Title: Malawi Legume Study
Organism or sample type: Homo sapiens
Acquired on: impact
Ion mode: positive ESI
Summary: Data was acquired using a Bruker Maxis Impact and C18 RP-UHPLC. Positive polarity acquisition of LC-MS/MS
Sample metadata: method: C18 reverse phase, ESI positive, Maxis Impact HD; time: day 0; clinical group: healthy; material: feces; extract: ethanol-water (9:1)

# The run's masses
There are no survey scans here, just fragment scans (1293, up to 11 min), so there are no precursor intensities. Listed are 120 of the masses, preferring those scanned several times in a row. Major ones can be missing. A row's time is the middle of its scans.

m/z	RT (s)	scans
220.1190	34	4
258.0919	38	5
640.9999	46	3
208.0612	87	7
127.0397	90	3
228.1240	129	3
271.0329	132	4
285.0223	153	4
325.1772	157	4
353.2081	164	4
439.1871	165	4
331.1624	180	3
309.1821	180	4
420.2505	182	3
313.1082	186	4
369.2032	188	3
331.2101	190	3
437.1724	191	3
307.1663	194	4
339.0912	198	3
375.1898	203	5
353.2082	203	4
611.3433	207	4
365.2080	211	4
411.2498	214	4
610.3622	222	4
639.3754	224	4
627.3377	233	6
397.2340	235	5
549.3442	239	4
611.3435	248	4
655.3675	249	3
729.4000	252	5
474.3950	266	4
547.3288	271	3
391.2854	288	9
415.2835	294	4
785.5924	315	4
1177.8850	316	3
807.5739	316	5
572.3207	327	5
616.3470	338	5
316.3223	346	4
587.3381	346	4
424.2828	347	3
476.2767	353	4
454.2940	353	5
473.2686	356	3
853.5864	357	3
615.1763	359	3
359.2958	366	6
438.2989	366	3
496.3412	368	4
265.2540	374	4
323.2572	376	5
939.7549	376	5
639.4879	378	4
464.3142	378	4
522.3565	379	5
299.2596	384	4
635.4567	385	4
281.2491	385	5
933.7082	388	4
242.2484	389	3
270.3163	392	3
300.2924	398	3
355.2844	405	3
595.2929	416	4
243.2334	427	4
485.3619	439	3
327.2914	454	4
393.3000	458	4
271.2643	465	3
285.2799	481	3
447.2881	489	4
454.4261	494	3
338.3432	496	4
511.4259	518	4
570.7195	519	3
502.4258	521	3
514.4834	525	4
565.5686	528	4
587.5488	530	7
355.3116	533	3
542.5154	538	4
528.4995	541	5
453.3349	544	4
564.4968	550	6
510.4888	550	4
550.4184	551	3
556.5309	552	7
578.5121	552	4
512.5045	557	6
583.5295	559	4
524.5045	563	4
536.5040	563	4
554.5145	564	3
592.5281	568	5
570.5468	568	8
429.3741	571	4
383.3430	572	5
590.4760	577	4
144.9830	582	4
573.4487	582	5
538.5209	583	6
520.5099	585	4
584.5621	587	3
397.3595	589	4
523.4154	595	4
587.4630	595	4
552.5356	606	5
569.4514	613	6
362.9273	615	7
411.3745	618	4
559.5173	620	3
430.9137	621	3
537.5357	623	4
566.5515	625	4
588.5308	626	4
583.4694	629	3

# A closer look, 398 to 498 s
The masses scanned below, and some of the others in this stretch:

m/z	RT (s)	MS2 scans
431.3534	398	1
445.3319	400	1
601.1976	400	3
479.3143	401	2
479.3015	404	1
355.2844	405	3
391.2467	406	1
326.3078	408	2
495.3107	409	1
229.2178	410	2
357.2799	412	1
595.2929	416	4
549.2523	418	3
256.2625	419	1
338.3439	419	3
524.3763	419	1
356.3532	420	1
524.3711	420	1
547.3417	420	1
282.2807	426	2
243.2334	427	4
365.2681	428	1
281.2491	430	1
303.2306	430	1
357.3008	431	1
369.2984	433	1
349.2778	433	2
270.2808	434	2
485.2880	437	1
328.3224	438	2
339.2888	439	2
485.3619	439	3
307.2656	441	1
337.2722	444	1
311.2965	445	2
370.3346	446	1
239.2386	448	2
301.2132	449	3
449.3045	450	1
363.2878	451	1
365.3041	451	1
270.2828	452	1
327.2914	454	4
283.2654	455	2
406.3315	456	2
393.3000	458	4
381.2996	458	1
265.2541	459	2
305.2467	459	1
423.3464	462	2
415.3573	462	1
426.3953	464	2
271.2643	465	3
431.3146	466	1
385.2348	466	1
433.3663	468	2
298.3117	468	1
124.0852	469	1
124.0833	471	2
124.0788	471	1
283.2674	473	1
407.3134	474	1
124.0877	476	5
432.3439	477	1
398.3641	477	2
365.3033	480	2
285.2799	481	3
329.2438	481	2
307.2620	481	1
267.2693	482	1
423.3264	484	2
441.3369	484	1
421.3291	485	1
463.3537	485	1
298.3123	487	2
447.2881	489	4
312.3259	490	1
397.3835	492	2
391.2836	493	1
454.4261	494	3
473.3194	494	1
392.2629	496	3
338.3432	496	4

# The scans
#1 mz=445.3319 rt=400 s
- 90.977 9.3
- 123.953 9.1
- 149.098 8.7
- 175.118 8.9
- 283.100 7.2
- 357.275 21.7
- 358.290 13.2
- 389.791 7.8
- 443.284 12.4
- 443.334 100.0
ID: Small ions: 149.098 C10H13O+.

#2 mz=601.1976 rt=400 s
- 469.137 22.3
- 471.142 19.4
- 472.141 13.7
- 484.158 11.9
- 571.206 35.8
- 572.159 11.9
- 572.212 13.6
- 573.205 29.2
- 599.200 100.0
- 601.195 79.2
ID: Precursor loses CO to 573.205.

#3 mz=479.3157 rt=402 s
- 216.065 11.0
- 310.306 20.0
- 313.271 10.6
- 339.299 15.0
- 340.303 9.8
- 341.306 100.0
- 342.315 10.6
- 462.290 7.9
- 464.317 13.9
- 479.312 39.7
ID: Not annotated.

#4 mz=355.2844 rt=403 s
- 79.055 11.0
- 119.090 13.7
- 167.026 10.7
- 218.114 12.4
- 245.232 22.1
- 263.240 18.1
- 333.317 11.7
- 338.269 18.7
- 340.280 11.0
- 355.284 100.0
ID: Best ion formula, uncertain: C21H39O4+.

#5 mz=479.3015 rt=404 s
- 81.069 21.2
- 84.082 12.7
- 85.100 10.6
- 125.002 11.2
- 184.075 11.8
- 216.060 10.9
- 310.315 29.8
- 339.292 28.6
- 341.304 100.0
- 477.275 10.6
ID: Small ions: 84.082 C5H10N+.

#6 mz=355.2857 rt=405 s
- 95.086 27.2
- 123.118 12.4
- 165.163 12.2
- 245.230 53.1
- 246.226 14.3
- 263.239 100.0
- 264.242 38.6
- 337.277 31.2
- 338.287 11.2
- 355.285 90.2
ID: A weak lead: MG 18:2, C21H38O4, [M+H]+.
Peak assignments: m/z 95.086 C7H11+ | m/z 123.118 C9H15+ | m/z 165.163 C12H21+ | m/z 263.239 C18H31O+ | m/z 337.277 C21H37O3+ | m/z 355.285 precursor

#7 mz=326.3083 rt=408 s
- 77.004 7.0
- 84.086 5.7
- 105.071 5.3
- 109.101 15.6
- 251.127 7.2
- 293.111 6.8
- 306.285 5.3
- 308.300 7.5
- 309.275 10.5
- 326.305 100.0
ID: Ion formula C20H40NO2+; adduct and structure open. A better scan would help confirm this.

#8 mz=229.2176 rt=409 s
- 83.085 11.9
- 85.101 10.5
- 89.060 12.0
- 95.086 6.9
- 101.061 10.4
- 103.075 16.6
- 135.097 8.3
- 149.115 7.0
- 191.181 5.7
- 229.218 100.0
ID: Small ions: 101.061 C5H9O2+, 89.060 C4H9O2+, 85.101 C6H13+. Possible markers: 89.060 (polyethylene glycol unit).

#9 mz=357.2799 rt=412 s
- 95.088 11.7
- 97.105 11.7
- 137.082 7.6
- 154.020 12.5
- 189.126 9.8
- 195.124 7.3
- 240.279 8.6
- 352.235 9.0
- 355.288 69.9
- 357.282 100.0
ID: Not annotated.

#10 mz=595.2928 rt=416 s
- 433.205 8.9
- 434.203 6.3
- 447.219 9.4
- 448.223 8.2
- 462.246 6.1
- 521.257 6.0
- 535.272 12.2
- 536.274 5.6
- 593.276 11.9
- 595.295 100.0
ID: Precursor loses C2H4O2 to 535.272.

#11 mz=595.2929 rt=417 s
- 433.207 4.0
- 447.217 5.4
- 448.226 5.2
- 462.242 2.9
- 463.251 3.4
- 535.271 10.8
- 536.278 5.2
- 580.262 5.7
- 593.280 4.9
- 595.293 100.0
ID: Precursor loses C2H4O2 to 535.271, C5H8O4 to 463.251.

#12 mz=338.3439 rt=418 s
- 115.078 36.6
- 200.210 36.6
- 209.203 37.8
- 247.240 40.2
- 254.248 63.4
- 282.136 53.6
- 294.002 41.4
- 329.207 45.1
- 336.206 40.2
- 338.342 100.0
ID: Best ion formula, uncertain: C22H44NO+. A better scan would help confirm this.

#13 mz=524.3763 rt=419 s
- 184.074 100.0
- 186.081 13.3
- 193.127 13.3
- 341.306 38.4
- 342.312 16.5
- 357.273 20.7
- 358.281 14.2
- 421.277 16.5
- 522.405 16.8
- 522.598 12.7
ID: Ion formula C26H55NO7P+; adduct and structure open. A better scan would help confirm this.
Peak assignments: m/z 184.074 C5H15NO4P+ | m/z 341.306 C21H41O3+

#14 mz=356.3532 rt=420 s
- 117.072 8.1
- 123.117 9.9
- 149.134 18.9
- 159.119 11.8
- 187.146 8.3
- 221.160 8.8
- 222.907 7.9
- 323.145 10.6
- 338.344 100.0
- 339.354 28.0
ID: Ion formula C22H46NO2+; adduct and structure open.
Peak assignments: m/z 123.117 C9H15+ | m/z 149.134 C11H17+ | m/z 338.344 C22H44NO+

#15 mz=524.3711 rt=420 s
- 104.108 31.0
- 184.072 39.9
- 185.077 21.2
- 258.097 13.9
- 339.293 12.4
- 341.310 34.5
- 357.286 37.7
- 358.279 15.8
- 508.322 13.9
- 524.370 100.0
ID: Lipid: LPC 18:0 (C26H54NO7P, [M+H]+).
Peak assignments: m/z 104.108 C5H14NO+ | m/z 524.370 precursor

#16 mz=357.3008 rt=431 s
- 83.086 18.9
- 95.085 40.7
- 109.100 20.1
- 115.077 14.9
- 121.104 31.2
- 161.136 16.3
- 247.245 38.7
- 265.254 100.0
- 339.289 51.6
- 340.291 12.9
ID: Ion formula C21H41O4+; adduct and structure open.
Peak assignments: m/z 83.086 C6H11+ | m/z 95.085 C7H11+ | m/z 115.077 C6H11O2+ | m/z 265.254 C18H33O+ | m/z 339.289 C21H39O3+

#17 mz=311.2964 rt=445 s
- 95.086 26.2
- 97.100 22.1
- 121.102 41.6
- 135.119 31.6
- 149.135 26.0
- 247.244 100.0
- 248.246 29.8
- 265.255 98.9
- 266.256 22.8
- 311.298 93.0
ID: C20H39O2+; most likely C20H38O2 as [M+H]+. No structure assigned. Class: Fatty Acyls.
Peak assignments: m/z 95.086 C7H11+ | m/z 121.102 C9H13+ | m/z 247.244 C18H31+ | m/z 265.255 C18H33O+ | m/z 311.298 precursor

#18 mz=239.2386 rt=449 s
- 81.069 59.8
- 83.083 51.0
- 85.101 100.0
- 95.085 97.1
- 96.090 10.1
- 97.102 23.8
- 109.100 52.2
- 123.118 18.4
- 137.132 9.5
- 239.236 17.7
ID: Ion formula C16H31O+; adduct and structure open.
Peak assignments: m/z 85.101 C6H13+ | m/z 95.085 C7H11+ | m/z 97.102 C7H13+ | m/z 109.100 C8H13+ | m/z 123.118 C9H15+ | m/z 137.132 C10H17+ | m/z 239.236 precursor

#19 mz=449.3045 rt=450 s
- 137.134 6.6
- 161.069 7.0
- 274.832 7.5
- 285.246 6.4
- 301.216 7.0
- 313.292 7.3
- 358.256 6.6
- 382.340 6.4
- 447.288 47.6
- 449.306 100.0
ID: Small ions: 137.134 C10H17+.

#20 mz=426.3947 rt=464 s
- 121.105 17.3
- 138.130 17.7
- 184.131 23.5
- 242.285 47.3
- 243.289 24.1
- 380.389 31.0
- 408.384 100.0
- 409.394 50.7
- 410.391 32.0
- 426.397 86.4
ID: Ion formula C26H52NO3+; adduct and structure open.
Peak assignments: m/z 242.285 C16H36N+ | m/z 380.389 C25H50NO+ | m/z 408.384 C26H50NO2+ | m/z 426.397 precursor

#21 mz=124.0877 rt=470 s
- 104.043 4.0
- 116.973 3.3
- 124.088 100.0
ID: Best ion formula, uncertain: C6H10N3+. A better scan would help confirm this.

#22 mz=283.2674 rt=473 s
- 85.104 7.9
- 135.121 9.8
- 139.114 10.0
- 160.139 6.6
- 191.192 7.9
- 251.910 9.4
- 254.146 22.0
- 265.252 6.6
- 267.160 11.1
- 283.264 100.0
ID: No annotation.

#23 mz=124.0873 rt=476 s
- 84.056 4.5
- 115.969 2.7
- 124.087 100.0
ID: C6H10N3+; most likely C6H9N3 as [M+H]+. No structure assigned. A better scan would help confirm this.
Peak assignments: m/z 84.056 C3H6N3+ | m/z 124.087 precursor
Ranked candidates for C6H9N3 [M+H]+: 3,3'-Iminobispropanenitrile, N#CCCNCCC#N, p=0.25 | 2,5-dimethylpyrimidin-4-amine, Cc1ncc(C)c(N)n1, p=0.03 | not listed, p=0.72

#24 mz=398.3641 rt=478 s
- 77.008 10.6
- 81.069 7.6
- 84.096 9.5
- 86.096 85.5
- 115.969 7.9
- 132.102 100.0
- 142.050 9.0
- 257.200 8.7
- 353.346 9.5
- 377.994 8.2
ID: [M+H]+ of C24H47NO3; a weak lead is 4-methyl-2-(octadecanoylamino)pentanoic acid, CCCCCCCCCCCCCCCCCC(=O)NC(CC(C)C)C(=O)O or something close to it. Class: Carboxylic acids and derivatives.
Peak assignments: m/z 86.096 C5H12N+ | m/z 132.102 C6H14NO2+
Ranked candidates for C24H47NO3 [M+H]+: 4-methyl-2-(octadecanoylamino)pentanoic acid, CCCCCCCCCCCCCCCCCC(=O)NC(CC(C)C)C(=O)O, p=0.42 | 2-(octadecanoylamino)hexanoic acid, CCCCCCCCCCCCCCCCCC(=O)NC(CCCC)C(=O)O, p=0.16 | not listed, p=0.42

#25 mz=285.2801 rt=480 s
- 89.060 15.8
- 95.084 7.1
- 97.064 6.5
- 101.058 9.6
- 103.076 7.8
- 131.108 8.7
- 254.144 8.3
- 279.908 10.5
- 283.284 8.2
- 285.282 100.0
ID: Best ion formula, uncertain: C18H37O2+.

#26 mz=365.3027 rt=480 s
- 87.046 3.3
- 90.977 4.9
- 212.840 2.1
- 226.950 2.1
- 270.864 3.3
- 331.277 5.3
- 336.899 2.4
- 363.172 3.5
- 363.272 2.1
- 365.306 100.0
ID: Best ion formula, uncertain: C21H42NaO3+. Another ion of the same compound would help confirm this.

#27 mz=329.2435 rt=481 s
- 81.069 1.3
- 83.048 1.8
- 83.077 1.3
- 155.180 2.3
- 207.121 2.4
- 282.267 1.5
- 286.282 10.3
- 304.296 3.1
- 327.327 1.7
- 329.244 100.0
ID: Best ion formula, uncertain: C20H34NaO2+. Another ion of the same compound would help confirm this.

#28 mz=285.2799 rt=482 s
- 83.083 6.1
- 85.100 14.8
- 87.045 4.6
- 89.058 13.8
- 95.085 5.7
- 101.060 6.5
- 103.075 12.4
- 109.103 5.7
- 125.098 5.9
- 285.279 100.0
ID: Ion formula C18H37O2+; adduct and structure open. A better scan would help confirm this.

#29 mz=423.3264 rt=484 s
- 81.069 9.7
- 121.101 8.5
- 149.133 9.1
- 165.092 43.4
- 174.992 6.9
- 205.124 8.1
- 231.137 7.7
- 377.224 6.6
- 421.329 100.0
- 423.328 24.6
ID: Best ion formula, uncertain: C29H43O2+. Much of the strong signal is not assigned to this ion.

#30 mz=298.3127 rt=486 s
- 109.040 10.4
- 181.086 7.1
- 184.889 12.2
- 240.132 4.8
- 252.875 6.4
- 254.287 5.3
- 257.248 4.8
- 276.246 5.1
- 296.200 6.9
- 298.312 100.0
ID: Best ion formula, uncertain: C19H40NO+. A better scan would help confirm this.

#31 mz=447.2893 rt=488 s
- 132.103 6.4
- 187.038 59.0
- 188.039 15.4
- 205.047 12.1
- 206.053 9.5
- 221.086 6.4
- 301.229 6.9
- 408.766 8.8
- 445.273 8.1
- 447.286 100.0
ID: Best ion formula, uncertain: C28H40NaO3+. A better scan would help confirm this.

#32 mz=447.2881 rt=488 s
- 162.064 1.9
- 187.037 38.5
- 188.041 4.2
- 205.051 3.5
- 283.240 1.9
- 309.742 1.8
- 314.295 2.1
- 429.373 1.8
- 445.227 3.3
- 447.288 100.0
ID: C28H40NaO3+; most likely C28H40O3 as [M+Na]+. No structure assigned. A better scan would help confirm this.
Peak assignments: m/z 187.037 C9H8NaO3+ | m/z 447.288 precursor

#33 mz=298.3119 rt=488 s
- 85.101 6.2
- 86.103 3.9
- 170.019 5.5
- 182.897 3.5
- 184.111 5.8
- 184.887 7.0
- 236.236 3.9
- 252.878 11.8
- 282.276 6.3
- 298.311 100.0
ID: C19H40NO+; most likely C19H39NO as [M+H]+. No structure assigned.

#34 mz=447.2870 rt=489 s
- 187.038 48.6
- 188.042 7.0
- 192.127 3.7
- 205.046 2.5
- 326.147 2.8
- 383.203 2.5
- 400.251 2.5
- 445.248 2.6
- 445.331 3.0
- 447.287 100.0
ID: C28H40NaO3+; most likely C28H40O3 as [M+Na]+. No structure assigned. A better scan would help confirm this.

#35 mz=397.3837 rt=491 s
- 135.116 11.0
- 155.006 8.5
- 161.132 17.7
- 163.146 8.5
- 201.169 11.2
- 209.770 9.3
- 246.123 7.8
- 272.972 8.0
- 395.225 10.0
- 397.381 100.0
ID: Best ion formula, uncertain: C29H49+.

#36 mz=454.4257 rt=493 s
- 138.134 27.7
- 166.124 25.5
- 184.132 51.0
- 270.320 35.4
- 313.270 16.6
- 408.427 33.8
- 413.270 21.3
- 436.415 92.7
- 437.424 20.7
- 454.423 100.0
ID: Ion formula C28H56NO3+; adduct and structure open.

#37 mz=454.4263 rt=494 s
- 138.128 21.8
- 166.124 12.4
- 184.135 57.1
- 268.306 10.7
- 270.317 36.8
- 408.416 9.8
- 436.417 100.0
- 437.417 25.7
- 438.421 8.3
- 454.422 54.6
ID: Ranked ion formulas (unconfirmed): C28H56NO3+ 0.96. Top candidate: [M+H]+ of C28H55NO3. Assuming C28H56NO3+: assigned product ions: 436.417 C28H54NO2+, 270.317 C18H40N+, 184.135 C10H18NO2+, 166.124 C10H16NO+, 138.128 C9H16N+. Precursor loses H2O to 436.417.

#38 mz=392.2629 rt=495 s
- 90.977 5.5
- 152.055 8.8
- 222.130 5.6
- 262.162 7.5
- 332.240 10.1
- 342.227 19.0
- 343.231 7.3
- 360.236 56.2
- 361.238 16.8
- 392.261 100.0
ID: Ranked ion formulas (unconfirmed): C23H38NO2S+ 0.19. Precursor loses CH4O to 360.236.

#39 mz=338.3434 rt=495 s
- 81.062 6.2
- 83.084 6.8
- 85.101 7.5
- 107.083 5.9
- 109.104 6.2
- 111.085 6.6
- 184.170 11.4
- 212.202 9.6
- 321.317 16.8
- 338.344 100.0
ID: Probably FA 22:1 amide, C22H43NO, as [M+H]+.

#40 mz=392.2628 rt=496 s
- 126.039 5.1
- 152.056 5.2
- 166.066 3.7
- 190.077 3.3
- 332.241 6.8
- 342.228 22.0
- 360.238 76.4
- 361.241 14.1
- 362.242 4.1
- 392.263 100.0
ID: Best ion formula, uncertain: C23H38NO2S+.
Peak assignments: m/z 166.066 C12H8N+ | m/z 332.241 C21H34NS+ | m/z 342.228 C22H32NS+ | m/z 360.238 C22H34NOS+ | m/z 392.263 precursor

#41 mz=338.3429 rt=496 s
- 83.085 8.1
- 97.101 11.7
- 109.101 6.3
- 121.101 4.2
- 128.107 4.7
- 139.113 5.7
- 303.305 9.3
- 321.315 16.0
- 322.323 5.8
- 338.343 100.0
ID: C22H44NO+; most likely C22H43NO as [M+H]+. No structure assigned. Class: Fatty Acyls.
Peak assignments: m/z 83.085 C6H11+ | m/z 97.101 C7H13+ | m/z 109.101 C8H13+ | m/z 121.101 C9H13+ | m/z 128.107 C7H14NO+ | m/z 139.113 C9H15O+ | m/z 303.305 C22H39+ | m/z 321.315 C22H41O+ | m/z 338.343 precursor

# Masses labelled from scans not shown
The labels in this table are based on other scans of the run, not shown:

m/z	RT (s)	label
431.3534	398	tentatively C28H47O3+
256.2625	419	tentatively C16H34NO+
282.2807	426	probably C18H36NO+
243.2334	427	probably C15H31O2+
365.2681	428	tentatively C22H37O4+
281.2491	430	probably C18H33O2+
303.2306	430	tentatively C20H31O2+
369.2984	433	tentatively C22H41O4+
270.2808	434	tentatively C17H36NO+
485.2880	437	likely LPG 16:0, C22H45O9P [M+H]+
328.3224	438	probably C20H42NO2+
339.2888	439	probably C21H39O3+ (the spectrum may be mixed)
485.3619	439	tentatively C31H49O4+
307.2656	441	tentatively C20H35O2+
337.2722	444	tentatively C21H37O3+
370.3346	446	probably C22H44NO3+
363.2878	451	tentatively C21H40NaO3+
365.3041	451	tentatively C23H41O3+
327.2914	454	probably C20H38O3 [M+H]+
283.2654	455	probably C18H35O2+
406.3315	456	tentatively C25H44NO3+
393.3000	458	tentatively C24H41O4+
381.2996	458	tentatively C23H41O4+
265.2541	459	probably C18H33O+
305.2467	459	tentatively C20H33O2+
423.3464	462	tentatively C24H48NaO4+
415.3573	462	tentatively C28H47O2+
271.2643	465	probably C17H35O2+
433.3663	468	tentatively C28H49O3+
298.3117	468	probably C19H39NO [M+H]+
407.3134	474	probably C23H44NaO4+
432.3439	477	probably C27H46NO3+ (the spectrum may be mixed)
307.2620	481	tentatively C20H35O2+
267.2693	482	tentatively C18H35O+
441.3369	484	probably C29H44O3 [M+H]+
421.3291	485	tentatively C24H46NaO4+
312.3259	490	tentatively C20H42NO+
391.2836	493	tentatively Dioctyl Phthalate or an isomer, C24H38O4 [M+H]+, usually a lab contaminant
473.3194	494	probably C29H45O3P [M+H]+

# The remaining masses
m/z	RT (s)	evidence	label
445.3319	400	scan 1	not assigned
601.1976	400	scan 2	not assigned
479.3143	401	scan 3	not assigned
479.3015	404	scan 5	not assigned
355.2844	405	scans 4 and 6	tentatively MG 18:2, C21H38O4 [M+H]+
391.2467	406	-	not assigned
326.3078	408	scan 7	probably C20H40NO2+
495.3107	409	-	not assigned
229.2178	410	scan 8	not assigned
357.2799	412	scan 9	not assigned
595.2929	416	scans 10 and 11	not assigned
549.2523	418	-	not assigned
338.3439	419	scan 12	tentatively C22H44NO+
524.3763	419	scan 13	probably C26H55NO7P+
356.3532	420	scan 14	C22H46NO2+
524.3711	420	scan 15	LPC 18:0, C26H54NO7P [M+H]+
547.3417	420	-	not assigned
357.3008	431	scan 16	C21H41O4+
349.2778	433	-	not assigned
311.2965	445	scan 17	probably C20H38O2 [M+H]+
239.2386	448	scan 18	C16H31O+
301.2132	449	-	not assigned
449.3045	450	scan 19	not assigned
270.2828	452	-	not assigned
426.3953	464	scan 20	C26H52NO3+
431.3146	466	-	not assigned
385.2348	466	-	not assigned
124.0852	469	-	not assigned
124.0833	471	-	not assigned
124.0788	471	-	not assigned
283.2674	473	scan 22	not assigned
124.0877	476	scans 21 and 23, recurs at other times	probably C6H9N3 [M+H]+ (perhaps background, or a peak's tail)
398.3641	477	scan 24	tentatively 4-methyl-2-(octadecanoylamino)pentanoic acid or an isomer, C24H47NO3 [M+H]+
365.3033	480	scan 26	tentatively C21H42NaO3+
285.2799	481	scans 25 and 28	tentatively C18H37O2+
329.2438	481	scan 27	tentatively C20H34NaO2+
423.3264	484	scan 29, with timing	probably [M+H-H2O]+ of the molecule that gives 441.3369 (C29H44O3)
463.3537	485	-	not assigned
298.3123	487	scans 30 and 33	probably C19H39NO [M+H]+
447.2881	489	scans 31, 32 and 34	probably C28H40O3 [M+Na]+
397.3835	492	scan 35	tentatively C29H49+
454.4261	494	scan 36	probably C28H56NO3+
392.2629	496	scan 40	tentatively C23H38NO2S+
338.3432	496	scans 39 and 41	likely FA 22:1 amide, C22H43NO [M+H]+, usually a lab contaminant

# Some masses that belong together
- At 484 s, 2 masses probably come from one molecule, C29H44O3: 441.3369 [M+H]+ and 423.3264 [M+H-H2O]+.